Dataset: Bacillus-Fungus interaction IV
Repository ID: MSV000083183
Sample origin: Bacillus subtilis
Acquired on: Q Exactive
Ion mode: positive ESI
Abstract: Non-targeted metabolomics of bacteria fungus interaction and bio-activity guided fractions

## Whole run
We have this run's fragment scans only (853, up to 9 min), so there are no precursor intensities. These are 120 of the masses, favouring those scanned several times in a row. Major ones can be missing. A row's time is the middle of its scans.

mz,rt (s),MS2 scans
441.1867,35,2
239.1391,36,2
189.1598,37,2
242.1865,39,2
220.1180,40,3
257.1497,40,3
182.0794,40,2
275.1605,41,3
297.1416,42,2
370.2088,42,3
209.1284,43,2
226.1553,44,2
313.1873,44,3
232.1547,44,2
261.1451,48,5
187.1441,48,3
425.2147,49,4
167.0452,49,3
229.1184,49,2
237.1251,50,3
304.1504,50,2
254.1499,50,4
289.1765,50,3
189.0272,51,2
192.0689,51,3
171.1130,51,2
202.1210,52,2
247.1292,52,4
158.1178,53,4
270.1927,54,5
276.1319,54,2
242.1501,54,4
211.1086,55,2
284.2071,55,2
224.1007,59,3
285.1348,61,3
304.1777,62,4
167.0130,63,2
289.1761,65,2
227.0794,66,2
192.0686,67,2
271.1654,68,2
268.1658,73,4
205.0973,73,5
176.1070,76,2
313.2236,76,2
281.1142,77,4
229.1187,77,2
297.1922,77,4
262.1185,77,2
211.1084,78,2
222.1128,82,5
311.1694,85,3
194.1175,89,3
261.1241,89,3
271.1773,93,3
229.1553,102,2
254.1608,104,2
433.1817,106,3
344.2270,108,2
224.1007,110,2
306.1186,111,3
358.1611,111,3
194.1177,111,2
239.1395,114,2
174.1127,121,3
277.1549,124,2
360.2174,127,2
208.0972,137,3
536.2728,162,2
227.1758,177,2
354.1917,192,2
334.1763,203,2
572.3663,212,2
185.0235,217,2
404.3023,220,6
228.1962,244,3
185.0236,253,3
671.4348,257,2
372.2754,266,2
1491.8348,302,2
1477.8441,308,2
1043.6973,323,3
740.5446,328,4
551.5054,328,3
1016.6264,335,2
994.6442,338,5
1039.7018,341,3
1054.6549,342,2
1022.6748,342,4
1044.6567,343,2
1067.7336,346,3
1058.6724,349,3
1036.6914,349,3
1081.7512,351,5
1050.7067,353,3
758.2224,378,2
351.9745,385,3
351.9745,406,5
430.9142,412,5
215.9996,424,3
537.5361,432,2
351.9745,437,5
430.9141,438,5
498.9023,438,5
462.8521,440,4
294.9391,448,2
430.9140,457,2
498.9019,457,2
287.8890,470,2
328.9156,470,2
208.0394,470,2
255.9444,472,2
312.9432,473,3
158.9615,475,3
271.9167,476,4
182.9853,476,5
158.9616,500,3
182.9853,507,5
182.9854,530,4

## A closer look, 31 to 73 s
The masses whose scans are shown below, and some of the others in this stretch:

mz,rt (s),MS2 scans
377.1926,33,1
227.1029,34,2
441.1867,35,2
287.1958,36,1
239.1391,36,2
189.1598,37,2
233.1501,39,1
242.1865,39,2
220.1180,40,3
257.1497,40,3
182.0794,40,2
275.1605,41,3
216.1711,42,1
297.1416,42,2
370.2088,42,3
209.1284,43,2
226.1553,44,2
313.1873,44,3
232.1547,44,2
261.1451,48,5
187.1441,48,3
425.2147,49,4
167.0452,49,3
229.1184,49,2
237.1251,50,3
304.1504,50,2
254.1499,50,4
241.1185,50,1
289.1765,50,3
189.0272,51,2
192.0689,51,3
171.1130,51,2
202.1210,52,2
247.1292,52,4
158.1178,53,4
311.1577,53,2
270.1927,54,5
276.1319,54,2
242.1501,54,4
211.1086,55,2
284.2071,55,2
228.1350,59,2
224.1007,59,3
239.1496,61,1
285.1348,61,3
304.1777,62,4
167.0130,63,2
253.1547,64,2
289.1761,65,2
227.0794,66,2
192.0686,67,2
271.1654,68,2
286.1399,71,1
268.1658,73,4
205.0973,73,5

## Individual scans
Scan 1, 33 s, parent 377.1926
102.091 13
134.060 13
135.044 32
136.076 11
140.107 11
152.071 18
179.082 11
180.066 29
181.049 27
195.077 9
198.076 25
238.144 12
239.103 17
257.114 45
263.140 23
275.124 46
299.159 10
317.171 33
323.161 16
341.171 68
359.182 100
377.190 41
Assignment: Ion C16H29N2O8+, likely [M+H]+ of C16H28N2O8; structure open. Class: Organooxygen compounds.
Peaks:
  377.190 = C16H29N2O8+ precursor
  359.182 = C16H27N2O7+ (loss of H2O)
  341.171 = C16H25N2O6+ (loss of 2 H2O)
  323.161 = C16H23N2O5+ (loss of 3 H2O)
  317.171 = C14H25N2O6+ (loss of C2H4O2)
  275.124 = C11H19N2O6+
  263.140 = C14H19N2O3+
  257.114 = C11H17N2O5+
  238.144 = C13H20NO3+
  198.076 = C9H12NO4+
  195.077 = C9H11N2O3+
  181.049 = C9H9O4+
  180.066 = C9H10NO3+
  179.082 = C9H11N2O2+
  152.071 = C8H10NO2+
  140.107 = C8H14NO+
  136.076 = C8H10NO+
  135.044 = C8H7O2+
  134.060 = C8H8NO+
  102.091 = C5H12NO+

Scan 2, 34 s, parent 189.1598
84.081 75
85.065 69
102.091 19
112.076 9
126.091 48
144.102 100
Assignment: Ion formula C9H21N2O2+; adduct and structure open.
Peaks:
  144.102 = C7H14NO2+ (loss of C2H7N)
  126.091 = C7H12NO+
  112.076 = C6H10NO+
  102.091 = C5H12NO+ (loss of C4H9NO)
  85.065 = C5H9O+
  84.081 = C5H10N+
Ranked candidates for C9H17NO2 [M+NH4]+:
  N-(4-oxopentyl)butanamide, CCCC(=O)NCCCC(C)=O: 45%
  other: 55%

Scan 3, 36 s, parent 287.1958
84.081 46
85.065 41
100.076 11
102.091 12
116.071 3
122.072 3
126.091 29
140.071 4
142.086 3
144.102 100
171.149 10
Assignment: Ion formula C14H27N2O4+; adduct and structure open.
Peaks:
  171.149 = C9H19N2O+
  144.102 = C7H14NO2+
  126.091 = C7H12NO+
  102.091 = C5H12NO+
  100.076 = C5H10NO+
  85.065 = C5H9O+
  84.081 = C5H10N+

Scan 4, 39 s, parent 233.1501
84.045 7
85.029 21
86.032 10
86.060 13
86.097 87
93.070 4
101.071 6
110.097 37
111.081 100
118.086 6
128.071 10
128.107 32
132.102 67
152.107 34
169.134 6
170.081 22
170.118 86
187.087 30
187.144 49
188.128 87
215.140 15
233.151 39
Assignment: Ion formula C10H21N2O4+; adduct and structure open. Class: Carboxylic acids and derivatives.
Peaks:
  233.151 = C10H21N2O4+ precursor
  215.140 = C10H19N2O3+ (loss of H2O)
  188.128 = C9H18NO3+ (loss of CH3NO)
  187.144 = C9H19N2O2+ (loss of CH2O2)
  170.118 = C9H16NO2+ (loss of CH5NO2)
  170.081 = C8H12NO3+
  169.134 = C9H17N2O+ (loss of CH2O2 + H2O)
  152.107 = C9H14NO+
  132.102 = C6H14NO2+
  128.107 = C7H14NO+
  128.071 = C6H10NO2+
  118.086 = C5H12NO2+
  111.081 = C7H11O+
  110.097 = C7H12N+
  101.071 = C4H9N2O+
  93.070 = C7H9+
  86.097 = C5H12N+
  86.060 = C4H8NO+
  85.029 = C4H5O2+
  84.045 = C4H6NO+

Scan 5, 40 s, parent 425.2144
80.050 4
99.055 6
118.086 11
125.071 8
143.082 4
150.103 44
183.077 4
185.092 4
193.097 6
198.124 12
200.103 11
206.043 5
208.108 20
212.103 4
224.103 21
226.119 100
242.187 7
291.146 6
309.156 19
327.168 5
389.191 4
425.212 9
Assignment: Ion formula probably C18H29N6O6+.
Peaks:
  425.212 = C18H29N6O6+ precursor
  309.156 = C14H21N4O4+
  291.146 = C14H19N4O3+
  242.187 = C12H24N3O2+
  226.119 = C10H16N3O3+
  224.103 = C10H14N3O3+
  208.108 = C10H14N3O2+
  200.103 = C8H14N3O3+
  198.124 = C9H16N3O2+
  193.097 = C10H13N2O2+
  185.092 = C8H13N2O3+
  150.103 = C8H12N3+
  125.071 = C6H9N2O+
  118.086 = C5H12NO2+
  99.055 = C4H7N2O+

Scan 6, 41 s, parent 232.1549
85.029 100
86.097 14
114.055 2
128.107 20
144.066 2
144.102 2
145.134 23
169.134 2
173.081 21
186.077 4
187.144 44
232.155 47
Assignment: Lipid: CAR 4:0 (C11H21NO4, [M+H]+).
Peaks:
  232.155 = C11H22NO4+ precursor
  173.081 = C8H13O4+ (loss of C3H9N)
  128.107 = C7H14NO+
  86.097 = C5H12N+
  85.029 = C4H5O2+

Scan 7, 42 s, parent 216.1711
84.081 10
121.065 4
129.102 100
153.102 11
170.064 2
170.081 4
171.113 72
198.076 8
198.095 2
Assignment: Ion C10H22N3O2+, likely [M+H]+ of C10H21N3O2; structure open.
Peaks:
  171.113 = C8H15N2O2+ (loss of C2H7N)
  153.102 = C8H13N2O+
  129.102 = C6H13N2O+ (loss of C4H9NO)
  84.081 = C5H10N+

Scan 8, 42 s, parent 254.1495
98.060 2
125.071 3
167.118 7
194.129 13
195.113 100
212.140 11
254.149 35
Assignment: Ion C12H20N3O3+, likely [M+H]+ of C12H19N3O3; structure open.
Peaks:
  254.149 = C12H20N3O3+ precursor
  212.140 = C10H18N3O2+ (loss of C2H2O)
  195.113 = C10H15N2O2+ (loss of C2H5NO)
  194.129 = C10H16N3O+ (loss of C2H4O2)
  167.118 = C9H15N2O+ (loss of C3H5NO2)
Ranked candidates for C12H19N3O3 [M+H]+:
  CC(=O)NCCCC1NC(=O)C2CCCN2C1=O (in silico): 22%
  other: 78%

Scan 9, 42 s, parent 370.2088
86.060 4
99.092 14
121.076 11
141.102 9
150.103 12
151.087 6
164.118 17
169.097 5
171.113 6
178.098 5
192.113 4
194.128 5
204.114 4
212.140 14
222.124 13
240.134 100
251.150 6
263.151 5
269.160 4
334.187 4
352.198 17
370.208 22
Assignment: Ion C16H28N5O5+, likely [M+H]+ of C16H27N5O5; structure open.
Peaks:
  370.208 = C16H28N5O5+ precursor
  352.198 = C16H26N5O4+ (loss of H2O)
  334.187 = C16H24N5O3+ (loss of 2 H2O)
  269.160 = C12H21N4O3+
  263.151 = C13H19N4O2+
  251.150 = C12H19N4O2+
  240.134 = C11H18N3O3+
  222.124 = C11H16N3O2+
  212.140 = C10H18N3O2+
  204.114 = C11H14N3O+
  194.128 = C10H16N3O+
  192.113 = C10H14N3O+
  178.098 = C9H12N3O+
  171.113 = C8H15N2O2+
  169.097 = C8H13N2O2+
  164.118 = C9H14N3+
  151.087 = C8H11N2O+
  150.103 = C8H12N3+
  141.102 = C7H13N2O+
  121.076 = C7H9N2+
  99.092 = C5H11N2+

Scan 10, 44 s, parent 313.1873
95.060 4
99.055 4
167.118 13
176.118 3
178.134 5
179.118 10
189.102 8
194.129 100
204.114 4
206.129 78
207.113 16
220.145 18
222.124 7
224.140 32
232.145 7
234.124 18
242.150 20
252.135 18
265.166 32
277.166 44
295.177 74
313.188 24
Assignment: Ion C14H25N4O4+, likely [M+H]+ of C14H24N4O4; structure open. Class: Carboxylic acids and derivatives.
Peaks:
  313.188 = C14H25N4O4+ precursor
  295.177 = C14H23N4O3+ (loss of H2O)
  277.166 = C14H21N4O2+ (loss of 2 H2O)
  265.166 = C13H21N4O2+ (loss of CH4O2)
  252.135 = C12H18N3O3+ (loss of C2H7NO)
  242.150 = C11H20N3O3+ (loss of C3H5NO)
  234.124 = C12H16N3O2+
  232.145 = C13H18N3O+
  224.140 = C11H18N3O2+ (loss of C3H7NO2)
  222.124 = C11H16N3O2+ (loss of C3H9NO2)
  220.145 = C12H18N3O+ (loss of C2H7NO3)
  207.113 = C11H15N2O2+
  206.129 = C11H16N3O+
  194.129 = C10H16N3O+
  189.102 = C11H13N2O+
  179.118 = C10H15N2O+
  178.134 = C10H16N3+
  167.118 = C9H15N2O+
  99.055 = C4H7N2O+

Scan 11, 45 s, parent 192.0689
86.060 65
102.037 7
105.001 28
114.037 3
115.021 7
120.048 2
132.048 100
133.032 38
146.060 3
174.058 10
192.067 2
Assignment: Ion formula C7H14NO3S+; adduct and structure open. Class: Carboxylic acids and derivatives.
Peaks:
  174.058 = C7H12NO2S+ (loss of H2O)
  133.032 = C5H9O2S+ (loss of C2H5NO)
  132.048 = C5H10NOS+ (loss of C2H4O2)
  115.021 = C5H7OS+ (loss of C2H7NO2)
  105.001 = C3H5O2S+ (loss of C4H9NO)
  102.037 = C4H8NS+ (loss of C3H6O3)
  86.060 = C4H8NO+

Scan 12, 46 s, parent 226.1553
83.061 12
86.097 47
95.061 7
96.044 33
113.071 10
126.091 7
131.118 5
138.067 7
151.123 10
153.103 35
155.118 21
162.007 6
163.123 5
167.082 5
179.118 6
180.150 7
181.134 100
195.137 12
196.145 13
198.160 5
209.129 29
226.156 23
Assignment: Ion C11H20N3O2+, likely [M+H]+ of C11H19N3O2; structure open.
Peaks:
  226.156 = C11H20N3O2+ precursor
  209.129 = C11H17N2O2+ (loss of NH3)
  198.160 = C10H20N3O+ (loss of CO)
  196.145 = C10H18N3O+ (loss of CH2O)
  195.137 = C10H17N3O+•
  181.134 = C10H17N2O+ (loss of CH3NO)
  180.150 = C10H18N3+ (loss of CH2O2)
  179.118 = C10H15N2O+ (loss of CH5NO)
  167.082 = C8H11N2O2+ (loss of C3H9N)
  163.123 = C10H15N2+ (loss of CH5NO2)
  155.118 = C8H15N2O+ (loss of C3H5NO)
  153.103 = C8H13N2O+ (loss of C3H7NO)
  151.123 = C9H15N2+ (loss of C2H5NO2)
  138.067 = C6H8N3O+ (loss of C5H12O)
  131.118 = C6H15N2O+ (loss of C5H5NO)
  126.091 = C7H12NO+
  113.071 = C5H9N2O+
  96.044 = C5H6NO+
  95.061 = C5H7N2+
  86.097 = C5H12N+
  83.061 = C4H7N2+

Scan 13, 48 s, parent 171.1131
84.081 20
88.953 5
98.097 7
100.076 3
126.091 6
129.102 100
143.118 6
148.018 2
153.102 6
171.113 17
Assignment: Ion C8H15N2O2+, likely [M+H]+ of C8H14N2O2; structure open.
Peaks:
  171.113 = C8H15N2O2+ precursor
  153.102 = C8H13N2O+ (loss of H2O)
  143.118 = C7H15N2O+ (loss of CO)
  129.102 = C6H13N2O+ (loss of C2H2O)
  126.091 = C7H12NO+ (loss of CH3NO)
  98.097 = C6H12N+ (loss of C2H3NO2)
  84.081 = C5H10N+ (loss of C3H5NO2)
Ranked candidates:
  N-(2-oxoazepan-3-yl)acetamide, CC(=O)NC1CCCCNC1=O as [M+H]+: 35%
  N-[(3R)-1-methyl-2-oxopiperidin-3-yl]acetamide, CC(=O)NC1CCCN(C)C1=O as [M+H]+: 13%
  N-alpha-acetyllysine, CC(=O)NC(CCCCN)C(=O)O as [M+H-H2O]+: 7%
  other: 45%

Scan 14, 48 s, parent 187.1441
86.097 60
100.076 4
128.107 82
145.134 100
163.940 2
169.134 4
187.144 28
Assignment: Ion formula C9H19N2O2+; adduct and structure open. Class: Carboxylic acids and derivatives.
Peaks:
  187.144 = C9H19N2O2+ precursor
  145.134 = C7H17N2O+ (loss of C2H2O)
  128.107 = C7H14NO+ (loss of C2H5NO)
  86.097 = C5H12N+

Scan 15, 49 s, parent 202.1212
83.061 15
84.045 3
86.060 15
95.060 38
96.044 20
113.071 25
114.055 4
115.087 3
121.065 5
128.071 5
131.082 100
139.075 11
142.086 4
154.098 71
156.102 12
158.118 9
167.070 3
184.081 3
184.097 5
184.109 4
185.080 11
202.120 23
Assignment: Ion formula probably C11H17NNaO+. May be an in-source fragment. Some main peaks are unassigned, so the spectrum may be mixed.

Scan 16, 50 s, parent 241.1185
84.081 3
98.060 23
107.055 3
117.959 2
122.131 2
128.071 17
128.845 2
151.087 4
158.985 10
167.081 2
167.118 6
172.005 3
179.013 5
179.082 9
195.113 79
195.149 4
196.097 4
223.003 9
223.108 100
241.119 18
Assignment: Ion C11H17N2O4+, likely [M+H]+ of C11H16N2O4; structure open.
Peaks:
  241.119 = C11H17N2O4+ precursor
  223.108 = C11H15N2O3+ (loss of H2O)
  196.097 = C10H14NO3+ (loss of CH3NO)
  195.113 = C10H15N2O2+ (loss of CH2O2)
  179.082 = C9H11N2O2+ (loss of C2H6O2)
  167.118 = C9H15N2O+ (loss of C2H2O3)
  128.071 = C6H10NO2+
  98.060 = C5H8NO+
Ranked candidates for C11H16N2O4 [M+H]+:
  Matsudipeptide A, CC1OOC(C)N2C(=O)C3CCCN3C(=O)C12: 13%
  O=C(O)CCCC1NC(=O)C2CCCN2C1=O (in silico): 9%
  O=C1C2CCCN2C(=O)C2(O)CCCC(O)N12 (in silico): 4%
  other: 74%

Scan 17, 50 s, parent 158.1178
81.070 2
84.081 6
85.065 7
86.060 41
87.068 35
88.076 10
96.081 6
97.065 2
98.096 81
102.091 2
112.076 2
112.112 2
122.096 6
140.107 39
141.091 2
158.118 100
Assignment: Ion C8H16NO2+, likely [M+H]+ of C8H15NO2; structure open.
Peaks:
  158.118 = C8H16NO2+ precursor
  140.107 = C8H14NO+ (loss of H2O)
  122.096 = C8H12N+ (loss of 2 H2O)
  98.096 = C6H12N+ (loss of C2H4O2)
  96.081 = C6H10N+ (loss of C2H6O2)
  88.076 = C4H10NO+ (loss of C4H6O)
  86.060 = C4H8NO+ (loss of C4H8O)
  85.065 = C5H9O+ (loss of C3H7NO)
  84.081 = C5H10N+ (loss of C3H6O2)

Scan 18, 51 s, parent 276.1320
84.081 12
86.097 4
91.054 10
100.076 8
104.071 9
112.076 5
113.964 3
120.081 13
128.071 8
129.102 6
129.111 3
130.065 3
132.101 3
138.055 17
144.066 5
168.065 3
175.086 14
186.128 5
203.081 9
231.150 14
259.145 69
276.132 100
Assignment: Elutes with scan 8, and the two masses fit one molecule, C12H19N3O3, as [M+H]+ there and [M+Na]+ here. That would make the ion C12H19N3NaO3+.
Peaks:
  276.132 = C12H19N3NaO3+ precursor
  203.081 = C11H11N2O2+
  175.086 = C10H11N2O+
  168.065 = C8H10NO3+
  144.066 = C6H10NO3+
  138.055 = C7H8NO2+
  132.101 = C6H14NO2+
  130.065 = C9H8N+
  129.102 = C6H13N2O+
  128.071 = C6H10NO2+
  120.081 = C8H10N+
  112.076 = C6H10NO+
  104.071 = C4H10NO2+
  100.076 = C5H10NO+
  91.054 = C7H7+
  86.097 = C5H12N+
  84.081 = C5H10N+

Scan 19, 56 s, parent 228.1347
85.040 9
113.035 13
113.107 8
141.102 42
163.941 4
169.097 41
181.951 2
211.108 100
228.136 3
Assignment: Ion C10H18N3O3+, likely [M+H]+ of C10H17N3O3; structure open. Class: Carboxylic acids and derivatives.
Peaks:
  228.136 = C10H18N3O3+ precursor
  211.108 = C10H15N2O3+ (loss of NH3)
  169.097 = C8H13N2O2+ (loss of C2H5NO)
  141.102 = C7H13N2O+ (loss of C3H5NO2)
  113.107 = C6H13N2+
  113.035 = C4H5N2O2+
  85.040 = C3H5N2O+
Ranked candidates for C10H17N3O3 [M+H]+:
  Cordycedipeptide A, CCC(C)C1NC(=O)C(CC(N)=O)NC1=O: 39%
  CC(C)CC1NC(=O)C(CC(N)=O)NC1=O: 20%
  other: 41%

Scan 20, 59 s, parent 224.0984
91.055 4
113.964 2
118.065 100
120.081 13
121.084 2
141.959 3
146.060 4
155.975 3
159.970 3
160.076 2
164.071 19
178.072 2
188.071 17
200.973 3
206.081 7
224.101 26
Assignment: No confident match or formula.

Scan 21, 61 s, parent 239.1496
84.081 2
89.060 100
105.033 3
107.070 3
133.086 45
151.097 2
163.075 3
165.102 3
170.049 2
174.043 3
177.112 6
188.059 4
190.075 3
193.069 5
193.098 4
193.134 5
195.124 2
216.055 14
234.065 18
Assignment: Ion formula C10H23O6+; adduct and structure open. May be an in-source fragment.
Peaks:
  177.112 = C8H17O4+ (loss of C2H6O2)
  133.086 = C6H13O3+
  89.060 = C4H9O2+

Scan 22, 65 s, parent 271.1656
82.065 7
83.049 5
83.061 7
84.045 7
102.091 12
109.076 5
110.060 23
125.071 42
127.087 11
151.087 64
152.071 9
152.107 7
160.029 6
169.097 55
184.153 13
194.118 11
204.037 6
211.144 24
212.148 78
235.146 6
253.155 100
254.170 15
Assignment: Ion formula C13H23N2O4+; adduct and structure open.
Peaks:
  253.155 = C13H21N2O3+ (loss of H2O)
  211.144 = C11H19N2O2+ (loss of C2H4O2)
  194.118 = C11H16NO2+ (loss of C2H7NO2)
  169.097 = C8H13N2O2+
  152.107 = C9H14NO+
  152.071 = C8H10NO2+
  151.087 = C8H11N2O+
  127.087 = C6H11N2O+
  125.071 = C6H9N2O+
  110.060 = C6H8NO+
  109.076 = C6H9N2+
  102.091 = C5H12NO+
  84.045 = C4H6NO+
  83.061 = C4H7N2+
  83.049 = C5H7O+
  82.065 = C5H8N+

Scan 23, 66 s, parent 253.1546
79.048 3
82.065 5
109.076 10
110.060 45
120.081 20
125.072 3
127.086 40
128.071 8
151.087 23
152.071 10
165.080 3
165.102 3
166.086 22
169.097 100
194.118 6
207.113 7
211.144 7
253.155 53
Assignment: Ion formula C13H21N2O3+; adduct and structure open.
Peaks:
  253.155 = C13H21N2O3+ precursor
  211.144 = C11H19N2O2+ (loss of C2H2O)
  207.113 = C11H15N2O2+ (loss of C2H6O)
  194.118 = C11H16NO2+ (loss of C2H5NO)
  169.097 = C8H13N2O2+ (loss of C5H8O)
  166.086 = C9H12NO2+ (loss of C4H9NO)
  152.071 = C8H10NO2+
  151.087 = C8H11N2O+
  128.071 = C6H10NO2+
  127.086 = C6H11N2O+
  120.081 = C8H10N+
  110.060 = C6H8NO+
  109.076 = C6H9N2+
  82.065 = C5H8N+

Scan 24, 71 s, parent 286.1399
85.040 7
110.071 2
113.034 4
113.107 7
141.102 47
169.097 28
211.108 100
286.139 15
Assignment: Ion C12H20N3O5+, likely [M+H]+ of C12H19N3O5; structure open.
Peaks:
  286.139 = C12H20N3O5+ precursor
  211.108 = C10H15N2O3+ (loss of C2H5NO2)
  169.097 = C8H13N2O2+
  141.102 = C7H13N2O+
  113.107 = C6H13N2+
  113.034 = C4H5N2O2+
  85.040 = C3H5N2O+
Ranked candidates for C12H19N3O5 [M+H]+:
  CC(C)CC1NC(=O)C(CC(=O)NCC(=O)O)NC1=O (in silico): 20%
  other: 80%

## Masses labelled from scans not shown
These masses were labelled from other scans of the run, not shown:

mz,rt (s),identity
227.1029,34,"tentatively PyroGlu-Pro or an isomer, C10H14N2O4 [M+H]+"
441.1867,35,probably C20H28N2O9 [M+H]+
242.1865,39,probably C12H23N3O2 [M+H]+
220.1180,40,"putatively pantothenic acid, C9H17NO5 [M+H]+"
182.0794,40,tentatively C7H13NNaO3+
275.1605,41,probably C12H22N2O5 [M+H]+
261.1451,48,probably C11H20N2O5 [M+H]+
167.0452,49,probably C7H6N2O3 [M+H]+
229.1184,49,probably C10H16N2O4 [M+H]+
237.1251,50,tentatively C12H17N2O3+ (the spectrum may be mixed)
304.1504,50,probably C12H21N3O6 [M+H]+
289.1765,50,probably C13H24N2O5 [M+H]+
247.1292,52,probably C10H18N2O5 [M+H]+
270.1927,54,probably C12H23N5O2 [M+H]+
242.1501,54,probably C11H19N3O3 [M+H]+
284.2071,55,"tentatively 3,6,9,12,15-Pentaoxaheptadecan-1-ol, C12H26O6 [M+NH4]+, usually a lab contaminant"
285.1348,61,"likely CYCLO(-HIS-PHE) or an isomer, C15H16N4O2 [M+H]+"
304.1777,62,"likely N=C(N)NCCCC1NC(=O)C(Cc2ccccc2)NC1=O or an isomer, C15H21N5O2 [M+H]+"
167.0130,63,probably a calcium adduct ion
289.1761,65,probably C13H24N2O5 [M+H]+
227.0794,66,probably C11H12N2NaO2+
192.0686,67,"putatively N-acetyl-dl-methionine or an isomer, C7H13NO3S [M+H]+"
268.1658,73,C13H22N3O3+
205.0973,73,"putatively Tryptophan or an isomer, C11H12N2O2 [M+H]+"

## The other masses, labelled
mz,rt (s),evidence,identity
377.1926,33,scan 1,probably C16H28N2O8 [M+H]+
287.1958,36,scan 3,C14H27N2O4+
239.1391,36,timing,probably [M+H-2H2O]+ of the molecule that gives 275.1605 (C12H22N2O5)
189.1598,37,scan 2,C9H21N2O2+
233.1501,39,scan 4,C10H21N2O4+
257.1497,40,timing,probably [M+H-H2O]+ of the molecule that gives 275.1605 (C12H22N2O5)
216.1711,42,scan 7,probably C10H21N3O2 [M+H]+
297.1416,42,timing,probably [M+Na]+ of the molecule that gives 275.1605 (C12H22N2O5)
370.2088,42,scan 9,probably C16H27N5O5 [M+H]+
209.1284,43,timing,probably [M+H-NH3]+ of the molecule that gives 226.1553 (C11H19N3O2)
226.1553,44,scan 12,probably C11H19N3O2 [M+H]+
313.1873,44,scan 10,probably C14H24N4O4 [M+H]+
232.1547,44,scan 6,"CAR 4:0, C11H21NO4 [M+H]+"
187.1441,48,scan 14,C9H19N2O2+
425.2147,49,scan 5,tentatively C18H29N6O6+
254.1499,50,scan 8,probably C12H19N3O3 [M+H]+
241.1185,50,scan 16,probably C11H16N2O4 [M+H]+
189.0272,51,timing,probably [M+Na]+ of the molecule that gives 167.0452 (C7H6N2O3)
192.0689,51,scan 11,C7H14NO3S+
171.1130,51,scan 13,probably C8H14N2O2 [M+H]+
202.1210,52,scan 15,tentatively C11H17NNaO+ (the spectrum may be mixed)
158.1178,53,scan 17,probably C8H15NO2 [M+H]+
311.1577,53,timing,probably [M+Na]+ of the molecule that gives 289.1765 (C13H24N2O5)
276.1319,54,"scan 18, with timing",probably [M+Na]+ of the molecule that gives 254.1499 (C12H19N3O3)
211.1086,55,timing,probably [M+H-NH3]+ of the molecule that gives 228.1350 (C10H17N3O3)
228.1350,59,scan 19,probably C10H17N3O3 [M+H]+
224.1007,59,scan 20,unassigned
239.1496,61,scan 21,C10H23O6+
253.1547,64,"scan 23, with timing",probably [M+H-2H2O]+ of the molecule that gives 289.1761 (C13H24N2O5)
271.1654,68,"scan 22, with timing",probably [M+H-H2O]+ of the molecule that gives 289.1761 (C13H24N2O5)
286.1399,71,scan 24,probably C12H19N3O5 [M+H]+

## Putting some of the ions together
- At 41 s, 4 masses probably come from one molecule, C12H22N2O5: 275.1605 [M+H]+, 297.1416 [M+Na]+, 257.1497 [M+H-H2O]+ and 239.1391 [M+H-2H2O]+.
- At 44 s, 2 masses probably come from one molecule, C11H19N3O2: 226.1553 [M+H]+ and 209.1284 [M+H-NH3]+.
- At 49 s, 2 masses probably come from one molecule, C7H6N2O3: 167.0452 [M+H]+ and 189.0272 [M+Na]+.
- At 50 s, 2 masses probably come from one molecule, C12H19N3O3: 254.1499 [M+H]+ and 276.1319 [M+Na]+.
- At 50 s, 2 masses probably come from one molecule, C13H24N2O5: 289.1765 [M+H]+ and 311.1577 [M+Na]+.
- At 59 s, 2 masses probably come from one molecule, C10H17N3O3: 228.1350 [M+H]+ and 211.1086 [M+H-NH3]+.
- At 65 s, 3 masses probably come from one molecule, C13H24N2O5: 289.1761 [M+H]+, 271.1654 [M+H-H2O]+ and 253.1547 [M+H-2H2O]+.